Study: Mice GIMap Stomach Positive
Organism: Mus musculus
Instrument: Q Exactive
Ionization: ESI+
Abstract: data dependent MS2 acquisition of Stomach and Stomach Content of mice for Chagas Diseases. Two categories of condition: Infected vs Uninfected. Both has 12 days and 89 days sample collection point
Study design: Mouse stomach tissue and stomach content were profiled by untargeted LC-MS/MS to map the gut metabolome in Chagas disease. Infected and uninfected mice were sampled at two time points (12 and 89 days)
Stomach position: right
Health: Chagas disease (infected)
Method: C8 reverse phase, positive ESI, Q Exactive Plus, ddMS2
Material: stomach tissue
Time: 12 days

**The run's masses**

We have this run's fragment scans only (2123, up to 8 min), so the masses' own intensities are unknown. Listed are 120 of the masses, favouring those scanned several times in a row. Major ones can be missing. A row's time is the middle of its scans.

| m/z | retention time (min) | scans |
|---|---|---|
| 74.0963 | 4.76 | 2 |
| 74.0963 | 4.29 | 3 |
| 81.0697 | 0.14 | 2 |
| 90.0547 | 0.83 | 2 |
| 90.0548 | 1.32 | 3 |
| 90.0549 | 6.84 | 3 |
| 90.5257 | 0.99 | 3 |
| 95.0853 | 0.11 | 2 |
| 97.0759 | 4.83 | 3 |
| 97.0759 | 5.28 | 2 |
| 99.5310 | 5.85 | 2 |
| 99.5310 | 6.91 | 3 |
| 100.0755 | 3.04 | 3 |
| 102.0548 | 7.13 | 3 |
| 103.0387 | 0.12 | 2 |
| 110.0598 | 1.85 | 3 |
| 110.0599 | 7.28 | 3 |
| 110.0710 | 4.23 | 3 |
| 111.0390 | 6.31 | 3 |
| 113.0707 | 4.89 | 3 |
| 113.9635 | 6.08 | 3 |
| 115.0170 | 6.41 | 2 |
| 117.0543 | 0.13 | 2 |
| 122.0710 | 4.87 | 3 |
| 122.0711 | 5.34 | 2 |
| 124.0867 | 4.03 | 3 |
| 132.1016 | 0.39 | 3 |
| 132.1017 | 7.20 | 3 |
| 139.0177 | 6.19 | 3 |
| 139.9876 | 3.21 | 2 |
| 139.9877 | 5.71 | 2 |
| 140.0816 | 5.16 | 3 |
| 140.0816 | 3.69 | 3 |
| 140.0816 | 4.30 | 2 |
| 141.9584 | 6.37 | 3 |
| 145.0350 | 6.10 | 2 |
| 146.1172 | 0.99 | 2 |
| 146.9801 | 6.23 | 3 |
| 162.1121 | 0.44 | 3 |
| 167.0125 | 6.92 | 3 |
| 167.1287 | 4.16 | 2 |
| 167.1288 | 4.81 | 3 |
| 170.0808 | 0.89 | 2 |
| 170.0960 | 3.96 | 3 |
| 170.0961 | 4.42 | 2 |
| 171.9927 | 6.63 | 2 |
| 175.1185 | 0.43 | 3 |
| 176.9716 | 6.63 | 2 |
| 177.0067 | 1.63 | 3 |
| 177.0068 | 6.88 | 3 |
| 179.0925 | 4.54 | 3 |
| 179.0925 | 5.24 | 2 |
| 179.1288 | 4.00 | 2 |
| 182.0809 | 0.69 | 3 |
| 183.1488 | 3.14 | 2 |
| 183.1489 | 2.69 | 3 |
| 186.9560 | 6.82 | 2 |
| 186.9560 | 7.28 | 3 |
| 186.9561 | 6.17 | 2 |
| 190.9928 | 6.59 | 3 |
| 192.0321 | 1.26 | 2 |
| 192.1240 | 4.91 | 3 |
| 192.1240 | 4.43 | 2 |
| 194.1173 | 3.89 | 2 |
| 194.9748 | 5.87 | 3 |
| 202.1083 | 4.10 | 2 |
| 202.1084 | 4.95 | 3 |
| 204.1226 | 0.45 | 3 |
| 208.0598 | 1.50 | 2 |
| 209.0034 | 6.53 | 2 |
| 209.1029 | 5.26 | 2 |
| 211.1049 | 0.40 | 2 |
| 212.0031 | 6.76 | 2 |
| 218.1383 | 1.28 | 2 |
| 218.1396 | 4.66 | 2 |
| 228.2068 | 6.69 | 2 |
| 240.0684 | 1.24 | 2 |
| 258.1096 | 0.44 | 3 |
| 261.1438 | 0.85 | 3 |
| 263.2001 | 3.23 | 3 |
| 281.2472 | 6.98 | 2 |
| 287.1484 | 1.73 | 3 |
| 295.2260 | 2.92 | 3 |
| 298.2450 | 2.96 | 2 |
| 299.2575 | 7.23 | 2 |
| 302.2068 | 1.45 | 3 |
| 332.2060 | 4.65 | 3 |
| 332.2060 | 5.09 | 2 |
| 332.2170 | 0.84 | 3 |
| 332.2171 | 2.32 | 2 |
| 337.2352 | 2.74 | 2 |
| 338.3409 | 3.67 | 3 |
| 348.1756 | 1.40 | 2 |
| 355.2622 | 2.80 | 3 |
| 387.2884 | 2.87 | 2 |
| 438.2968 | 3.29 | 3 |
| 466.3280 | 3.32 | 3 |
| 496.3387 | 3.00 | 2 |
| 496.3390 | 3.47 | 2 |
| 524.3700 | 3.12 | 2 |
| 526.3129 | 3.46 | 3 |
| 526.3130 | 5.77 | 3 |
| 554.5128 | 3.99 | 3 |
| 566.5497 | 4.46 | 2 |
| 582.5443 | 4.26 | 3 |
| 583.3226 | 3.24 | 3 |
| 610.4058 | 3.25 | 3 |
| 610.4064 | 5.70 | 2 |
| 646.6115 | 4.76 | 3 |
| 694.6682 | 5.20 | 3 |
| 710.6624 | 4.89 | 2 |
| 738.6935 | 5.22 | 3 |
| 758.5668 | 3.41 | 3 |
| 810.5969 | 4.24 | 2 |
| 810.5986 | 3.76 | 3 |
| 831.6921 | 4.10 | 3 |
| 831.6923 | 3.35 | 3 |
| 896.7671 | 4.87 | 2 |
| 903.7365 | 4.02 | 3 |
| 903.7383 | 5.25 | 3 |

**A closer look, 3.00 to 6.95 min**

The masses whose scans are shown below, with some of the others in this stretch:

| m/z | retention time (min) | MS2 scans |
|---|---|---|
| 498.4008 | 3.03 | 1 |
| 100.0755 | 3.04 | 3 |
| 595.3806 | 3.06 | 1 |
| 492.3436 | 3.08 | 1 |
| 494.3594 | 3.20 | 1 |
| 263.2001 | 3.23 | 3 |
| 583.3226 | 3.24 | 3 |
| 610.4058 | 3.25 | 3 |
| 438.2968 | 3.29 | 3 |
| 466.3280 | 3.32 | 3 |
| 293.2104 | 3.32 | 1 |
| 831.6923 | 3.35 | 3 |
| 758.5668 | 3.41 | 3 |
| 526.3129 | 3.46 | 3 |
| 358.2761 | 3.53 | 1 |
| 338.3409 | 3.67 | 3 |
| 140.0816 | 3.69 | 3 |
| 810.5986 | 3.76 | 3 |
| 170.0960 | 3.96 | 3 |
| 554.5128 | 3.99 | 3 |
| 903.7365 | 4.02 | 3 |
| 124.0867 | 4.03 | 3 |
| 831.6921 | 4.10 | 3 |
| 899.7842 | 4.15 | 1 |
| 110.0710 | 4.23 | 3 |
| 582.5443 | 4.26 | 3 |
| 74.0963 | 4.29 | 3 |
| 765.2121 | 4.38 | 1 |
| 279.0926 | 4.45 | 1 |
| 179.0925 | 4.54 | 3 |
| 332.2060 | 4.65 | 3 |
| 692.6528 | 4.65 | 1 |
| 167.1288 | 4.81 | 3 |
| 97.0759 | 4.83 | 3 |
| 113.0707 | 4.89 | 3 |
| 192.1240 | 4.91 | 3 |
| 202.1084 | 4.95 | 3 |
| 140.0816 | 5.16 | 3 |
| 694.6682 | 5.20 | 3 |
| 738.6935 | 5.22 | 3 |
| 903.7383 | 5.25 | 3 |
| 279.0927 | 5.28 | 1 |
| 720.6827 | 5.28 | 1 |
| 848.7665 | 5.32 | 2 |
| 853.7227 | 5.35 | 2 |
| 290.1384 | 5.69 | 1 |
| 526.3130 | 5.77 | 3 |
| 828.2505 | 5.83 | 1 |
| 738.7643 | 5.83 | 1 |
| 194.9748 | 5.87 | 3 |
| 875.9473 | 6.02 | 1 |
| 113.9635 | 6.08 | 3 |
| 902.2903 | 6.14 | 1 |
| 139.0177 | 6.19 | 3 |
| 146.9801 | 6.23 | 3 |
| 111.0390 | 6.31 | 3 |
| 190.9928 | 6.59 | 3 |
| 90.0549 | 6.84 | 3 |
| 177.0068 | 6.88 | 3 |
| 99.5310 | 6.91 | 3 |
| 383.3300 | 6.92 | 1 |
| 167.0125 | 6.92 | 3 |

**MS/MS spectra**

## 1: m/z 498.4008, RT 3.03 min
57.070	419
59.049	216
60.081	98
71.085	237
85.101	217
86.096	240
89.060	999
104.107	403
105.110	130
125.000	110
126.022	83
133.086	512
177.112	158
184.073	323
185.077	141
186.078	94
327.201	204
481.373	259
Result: Small ions: 133.086 C6H13O3+, 104.107 C5H14NO+, 89.060 C4H9O2+, 86.096 C5H12N+, 57.070 C4H9+.

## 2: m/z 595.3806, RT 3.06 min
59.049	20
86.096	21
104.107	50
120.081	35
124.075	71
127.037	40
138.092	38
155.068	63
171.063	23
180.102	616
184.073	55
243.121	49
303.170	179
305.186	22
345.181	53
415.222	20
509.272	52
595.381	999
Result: Ion formula C31H56NaO9+; adduct and structure open. Another ion of the same compound would help confirm this.

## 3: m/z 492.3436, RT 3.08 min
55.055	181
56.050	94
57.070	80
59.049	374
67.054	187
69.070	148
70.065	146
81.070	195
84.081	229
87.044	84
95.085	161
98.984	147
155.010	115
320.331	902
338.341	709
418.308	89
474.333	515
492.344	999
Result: Mass differences fit H2O to 474.333. Probably LPE O-20:2, C25H50NO6P, as [M+H]+. (p = 0.89)

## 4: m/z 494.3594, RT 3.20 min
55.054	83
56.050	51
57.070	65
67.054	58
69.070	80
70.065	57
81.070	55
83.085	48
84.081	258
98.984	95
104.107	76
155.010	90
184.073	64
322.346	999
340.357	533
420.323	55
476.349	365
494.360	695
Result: Mass differences fit H2O to 476.349. Probably LPE O-20:1, C25H52NO6P, as [M+H]+. (p = 0.86)

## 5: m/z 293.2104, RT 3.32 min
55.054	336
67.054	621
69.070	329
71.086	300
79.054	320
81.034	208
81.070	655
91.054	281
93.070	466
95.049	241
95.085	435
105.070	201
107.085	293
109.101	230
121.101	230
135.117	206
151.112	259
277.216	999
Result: Ion formula C18H29O3+; adduct and structure open. (p = 1.00)

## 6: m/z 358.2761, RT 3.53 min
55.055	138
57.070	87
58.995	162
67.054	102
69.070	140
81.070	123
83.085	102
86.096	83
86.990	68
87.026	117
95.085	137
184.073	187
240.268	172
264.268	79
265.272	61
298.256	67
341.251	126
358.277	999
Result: Mass differences fit C2H4O2 to 298.256. Small ions: 95.085 C7H11+, 81.070 C6H9+, 69.070 C5H9+, 67.054 C5H7+, 55.055 C4H7+.

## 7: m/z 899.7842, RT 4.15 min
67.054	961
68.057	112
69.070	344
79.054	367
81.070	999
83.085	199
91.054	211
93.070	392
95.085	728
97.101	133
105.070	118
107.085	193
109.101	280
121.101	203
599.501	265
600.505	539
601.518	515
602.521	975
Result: Tentative composition C57H104NO6+.

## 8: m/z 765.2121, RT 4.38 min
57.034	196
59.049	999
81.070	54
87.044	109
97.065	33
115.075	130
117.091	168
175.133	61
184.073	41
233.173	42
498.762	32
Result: Small ions: 117.091 C6H13O2+, 115.075 C6H11O2+, 87.044 C4H7O2+, 59.049 C3H7O+, 57.034 C3H5O+.

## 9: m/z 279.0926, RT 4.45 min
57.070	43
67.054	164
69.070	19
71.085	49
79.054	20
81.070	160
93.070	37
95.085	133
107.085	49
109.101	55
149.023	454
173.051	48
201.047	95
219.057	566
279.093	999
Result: Mass differences fit C6H6 to 201.047. Tentative composition C18H16OP+.

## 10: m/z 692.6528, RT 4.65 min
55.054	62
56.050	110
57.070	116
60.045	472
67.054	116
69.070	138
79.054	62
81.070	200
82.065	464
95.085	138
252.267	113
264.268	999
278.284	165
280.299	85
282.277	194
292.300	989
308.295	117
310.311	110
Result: Small ions: 95.085 C7H11+, 82.065 C5H8N+, 81.070 C6H9+, 69.070 C5H9+, 60.045 C2H6NO+. Candidate ion formulas, none certain: C44H86NO4+ 0.79.

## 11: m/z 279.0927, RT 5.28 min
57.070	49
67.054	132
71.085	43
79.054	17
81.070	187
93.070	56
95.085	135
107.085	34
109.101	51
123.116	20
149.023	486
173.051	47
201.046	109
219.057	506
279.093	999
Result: Mass differences fit C6H6 to 201.046. Tentative composition C18H16OP+.

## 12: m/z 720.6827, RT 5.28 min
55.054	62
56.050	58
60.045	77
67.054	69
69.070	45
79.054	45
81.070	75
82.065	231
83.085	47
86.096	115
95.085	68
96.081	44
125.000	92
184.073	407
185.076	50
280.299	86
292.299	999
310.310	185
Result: Small ions: 86.096 C5H12N+, 82.065 C5H8N+, 81.070 C6H9+, 67.054 C5H7+, 60.045 C2H6NO+.

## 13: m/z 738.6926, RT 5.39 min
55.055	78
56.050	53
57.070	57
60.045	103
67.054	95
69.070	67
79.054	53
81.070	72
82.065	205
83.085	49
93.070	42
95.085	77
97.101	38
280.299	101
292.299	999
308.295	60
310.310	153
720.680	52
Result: Peaks explained: 310.310 C20H40NO+, 292.299 C20H38N+, 280.299 C19H38N+, 82.065 C5H8N+, 67.054 C5H7+, 60.045 C2H6NO+. Tentatively the lipid Cer 46:1;O4 (C46H91NO5, [M+H]+). (p = 0.62)

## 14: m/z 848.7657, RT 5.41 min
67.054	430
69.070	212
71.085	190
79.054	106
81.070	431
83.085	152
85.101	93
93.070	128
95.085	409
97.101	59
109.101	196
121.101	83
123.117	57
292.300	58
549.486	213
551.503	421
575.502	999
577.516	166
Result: Fragment formulas: 575.502 C37H67O4+, 551.503 C35H67O4+, 81.070 C6H9+, 67.054 C5H7+. triacylglycerol; TG 50:2; C53H98O6; [M+NH4]+.

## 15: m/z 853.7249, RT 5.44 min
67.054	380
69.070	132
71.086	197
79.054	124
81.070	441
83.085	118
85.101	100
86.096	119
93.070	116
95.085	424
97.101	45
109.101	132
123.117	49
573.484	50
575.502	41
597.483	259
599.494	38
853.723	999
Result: Elutes with scan 14, and the two masses fit one molecule, C53H98O6, as [M+NH4]+ there and [M+Na]+ here. Without that clue: Small ions: 109.101 C8H13+, 95.085 C7H11+, 81.070 C6H9+, 71.086 C5H11+, 67.054 C5H7+.

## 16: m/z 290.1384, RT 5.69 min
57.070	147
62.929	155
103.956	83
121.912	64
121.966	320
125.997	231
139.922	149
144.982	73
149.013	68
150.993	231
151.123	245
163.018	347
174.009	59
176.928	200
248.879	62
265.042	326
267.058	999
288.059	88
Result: Small ions: 151.123 C9H15N2+, 57.070 C4H9+.

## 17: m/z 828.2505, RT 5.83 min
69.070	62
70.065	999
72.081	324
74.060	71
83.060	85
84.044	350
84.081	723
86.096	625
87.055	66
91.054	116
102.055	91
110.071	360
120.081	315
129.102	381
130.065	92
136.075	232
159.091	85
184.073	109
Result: Small ions: 129.102 C6H13N2O+, 110.071 C5H8N3+, 86.096 C5H12N+, 84.081 C5H10N+, 70.065 C4H8N+.

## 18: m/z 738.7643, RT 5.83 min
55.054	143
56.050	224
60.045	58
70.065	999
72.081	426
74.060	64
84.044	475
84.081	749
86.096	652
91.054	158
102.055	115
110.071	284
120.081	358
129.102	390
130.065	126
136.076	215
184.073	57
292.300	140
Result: Small ions: 86.096 C5H12N+, 84.081 C5H10N+, 84.044 C4H6NO+, 72.081 C4H10N+, 70.065 C4H8N+.

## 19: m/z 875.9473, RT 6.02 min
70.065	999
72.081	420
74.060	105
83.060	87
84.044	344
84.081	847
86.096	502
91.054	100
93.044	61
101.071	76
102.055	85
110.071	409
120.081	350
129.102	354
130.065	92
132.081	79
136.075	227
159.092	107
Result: Small ions: 110.071 C5H8N3+, 86.096 C5H12N+, 84.081 C5H10N+, 72.081 C4H10N+, 70.065 C4H8N+.

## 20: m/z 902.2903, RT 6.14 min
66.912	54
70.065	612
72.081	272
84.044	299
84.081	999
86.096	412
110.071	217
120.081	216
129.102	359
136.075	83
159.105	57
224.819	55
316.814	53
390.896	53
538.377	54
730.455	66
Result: Small ions: 129.102 C6H13N2O+, 86.096 C5H12N+, 84.081 C5H10N+, 84.044 C4H6NO+, 70.065 C4H8N+.

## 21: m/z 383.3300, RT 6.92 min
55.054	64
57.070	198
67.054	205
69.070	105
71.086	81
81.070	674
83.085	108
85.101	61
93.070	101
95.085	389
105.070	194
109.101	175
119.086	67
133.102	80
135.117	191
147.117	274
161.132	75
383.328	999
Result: Small ions: 147.117 C11H15+, 95.085 C7H11+, 81.070 C6H9+, 67.054 C5H7+, 57.070 C4H9+. Candidate ion formulas, none certain: C27H43O+ 0.89. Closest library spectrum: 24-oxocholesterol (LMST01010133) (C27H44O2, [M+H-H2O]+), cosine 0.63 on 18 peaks; too weak to name it.

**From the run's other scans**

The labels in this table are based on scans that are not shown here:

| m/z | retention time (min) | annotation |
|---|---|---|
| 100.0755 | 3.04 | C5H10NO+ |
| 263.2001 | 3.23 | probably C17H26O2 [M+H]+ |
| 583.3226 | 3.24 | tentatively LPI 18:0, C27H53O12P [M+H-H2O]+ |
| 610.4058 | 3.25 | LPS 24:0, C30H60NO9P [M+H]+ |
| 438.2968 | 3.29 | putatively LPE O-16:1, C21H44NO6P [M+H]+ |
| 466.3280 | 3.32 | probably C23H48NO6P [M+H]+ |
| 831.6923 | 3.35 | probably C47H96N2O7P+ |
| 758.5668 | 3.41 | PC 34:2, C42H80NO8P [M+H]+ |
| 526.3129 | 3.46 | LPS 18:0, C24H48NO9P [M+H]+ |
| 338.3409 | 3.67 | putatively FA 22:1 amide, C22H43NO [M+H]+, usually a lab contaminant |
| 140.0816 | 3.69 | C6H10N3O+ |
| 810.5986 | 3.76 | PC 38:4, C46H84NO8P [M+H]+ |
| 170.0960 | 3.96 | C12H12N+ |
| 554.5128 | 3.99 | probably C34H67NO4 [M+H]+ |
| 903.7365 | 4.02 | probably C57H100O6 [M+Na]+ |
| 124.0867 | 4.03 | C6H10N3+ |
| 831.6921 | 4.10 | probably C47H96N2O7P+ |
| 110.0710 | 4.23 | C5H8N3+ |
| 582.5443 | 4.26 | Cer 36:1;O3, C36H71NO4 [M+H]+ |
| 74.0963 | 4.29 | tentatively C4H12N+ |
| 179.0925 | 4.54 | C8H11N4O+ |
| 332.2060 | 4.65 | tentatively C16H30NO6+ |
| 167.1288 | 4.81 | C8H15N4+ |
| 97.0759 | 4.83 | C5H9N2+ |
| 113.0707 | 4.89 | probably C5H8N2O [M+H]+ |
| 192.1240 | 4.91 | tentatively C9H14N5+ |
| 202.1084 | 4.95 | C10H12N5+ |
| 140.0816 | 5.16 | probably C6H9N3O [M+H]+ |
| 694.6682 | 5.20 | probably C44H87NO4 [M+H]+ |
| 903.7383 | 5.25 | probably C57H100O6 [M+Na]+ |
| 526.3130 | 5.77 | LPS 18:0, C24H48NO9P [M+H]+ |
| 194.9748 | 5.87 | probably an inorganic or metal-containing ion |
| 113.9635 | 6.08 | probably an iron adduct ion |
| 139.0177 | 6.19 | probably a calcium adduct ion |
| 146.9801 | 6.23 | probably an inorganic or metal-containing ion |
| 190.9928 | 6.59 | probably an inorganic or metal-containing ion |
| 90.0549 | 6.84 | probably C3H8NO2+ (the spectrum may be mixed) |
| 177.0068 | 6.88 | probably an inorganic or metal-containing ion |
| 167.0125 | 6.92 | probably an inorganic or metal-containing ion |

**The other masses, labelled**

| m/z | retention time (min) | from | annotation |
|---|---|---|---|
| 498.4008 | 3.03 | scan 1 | unknown |
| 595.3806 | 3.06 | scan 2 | probably C31H56NaO9+ |
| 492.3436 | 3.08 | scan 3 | likely LPE O-20:2, C25H50NO6P [M+H]+ |
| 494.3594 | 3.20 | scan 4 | likely LPE O-20:1, C25H52NO6P [M+H]+ |
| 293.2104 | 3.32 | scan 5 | C18H29O3+ |
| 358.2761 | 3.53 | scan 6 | unknown |
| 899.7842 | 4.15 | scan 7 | perhaps an isotope peak of C57H104NO6+ |
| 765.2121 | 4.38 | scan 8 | unknown |
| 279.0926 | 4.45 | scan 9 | tentatively C18H16OP+ |
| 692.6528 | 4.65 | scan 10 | unknown |
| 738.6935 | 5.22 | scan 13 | tentatively Cer 46:1;O4, C46H91NO5 [M+H]+ |
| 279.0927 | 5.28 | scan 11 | tentatively C18H16OP+ |
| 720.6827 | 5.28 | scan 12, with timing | probably [M+H-H2O]+ of the molecule that gives 738.6935 (tentatively Cer 46:1;O4) |
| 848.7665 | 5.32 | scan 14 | TG 50:2, C53H98O6 [M+NH4]+ |
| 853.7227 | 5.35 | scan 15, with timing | probably [M+Na]+ of the molecule that gives 848.7665 (TG 50:2) |
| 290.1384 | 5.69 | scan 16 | unknown |
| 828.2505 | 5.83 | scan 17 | unknown |
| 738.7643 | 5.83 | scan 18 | unknown |
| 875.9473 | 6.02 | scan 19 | unknown |
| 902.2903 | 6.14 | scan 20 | unknown |
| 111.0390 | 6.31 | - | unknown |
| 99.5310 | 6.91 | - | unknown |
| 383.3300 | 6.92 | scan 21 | unknown |

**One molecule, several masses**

- At 5.22 min, 2 masses probably come from one molecule, tentatively Cer 46:1;O4 (C46H91NO5): 738.6935 [M+H]+ and 720.6827 [M+H-H2O]+.
- At 5.32 min, 2 masses probably come from one molecule, TG 50:2 (C53H98O6): 848.7665 [M+NH4]+ and 853.7227 [M+Na]+.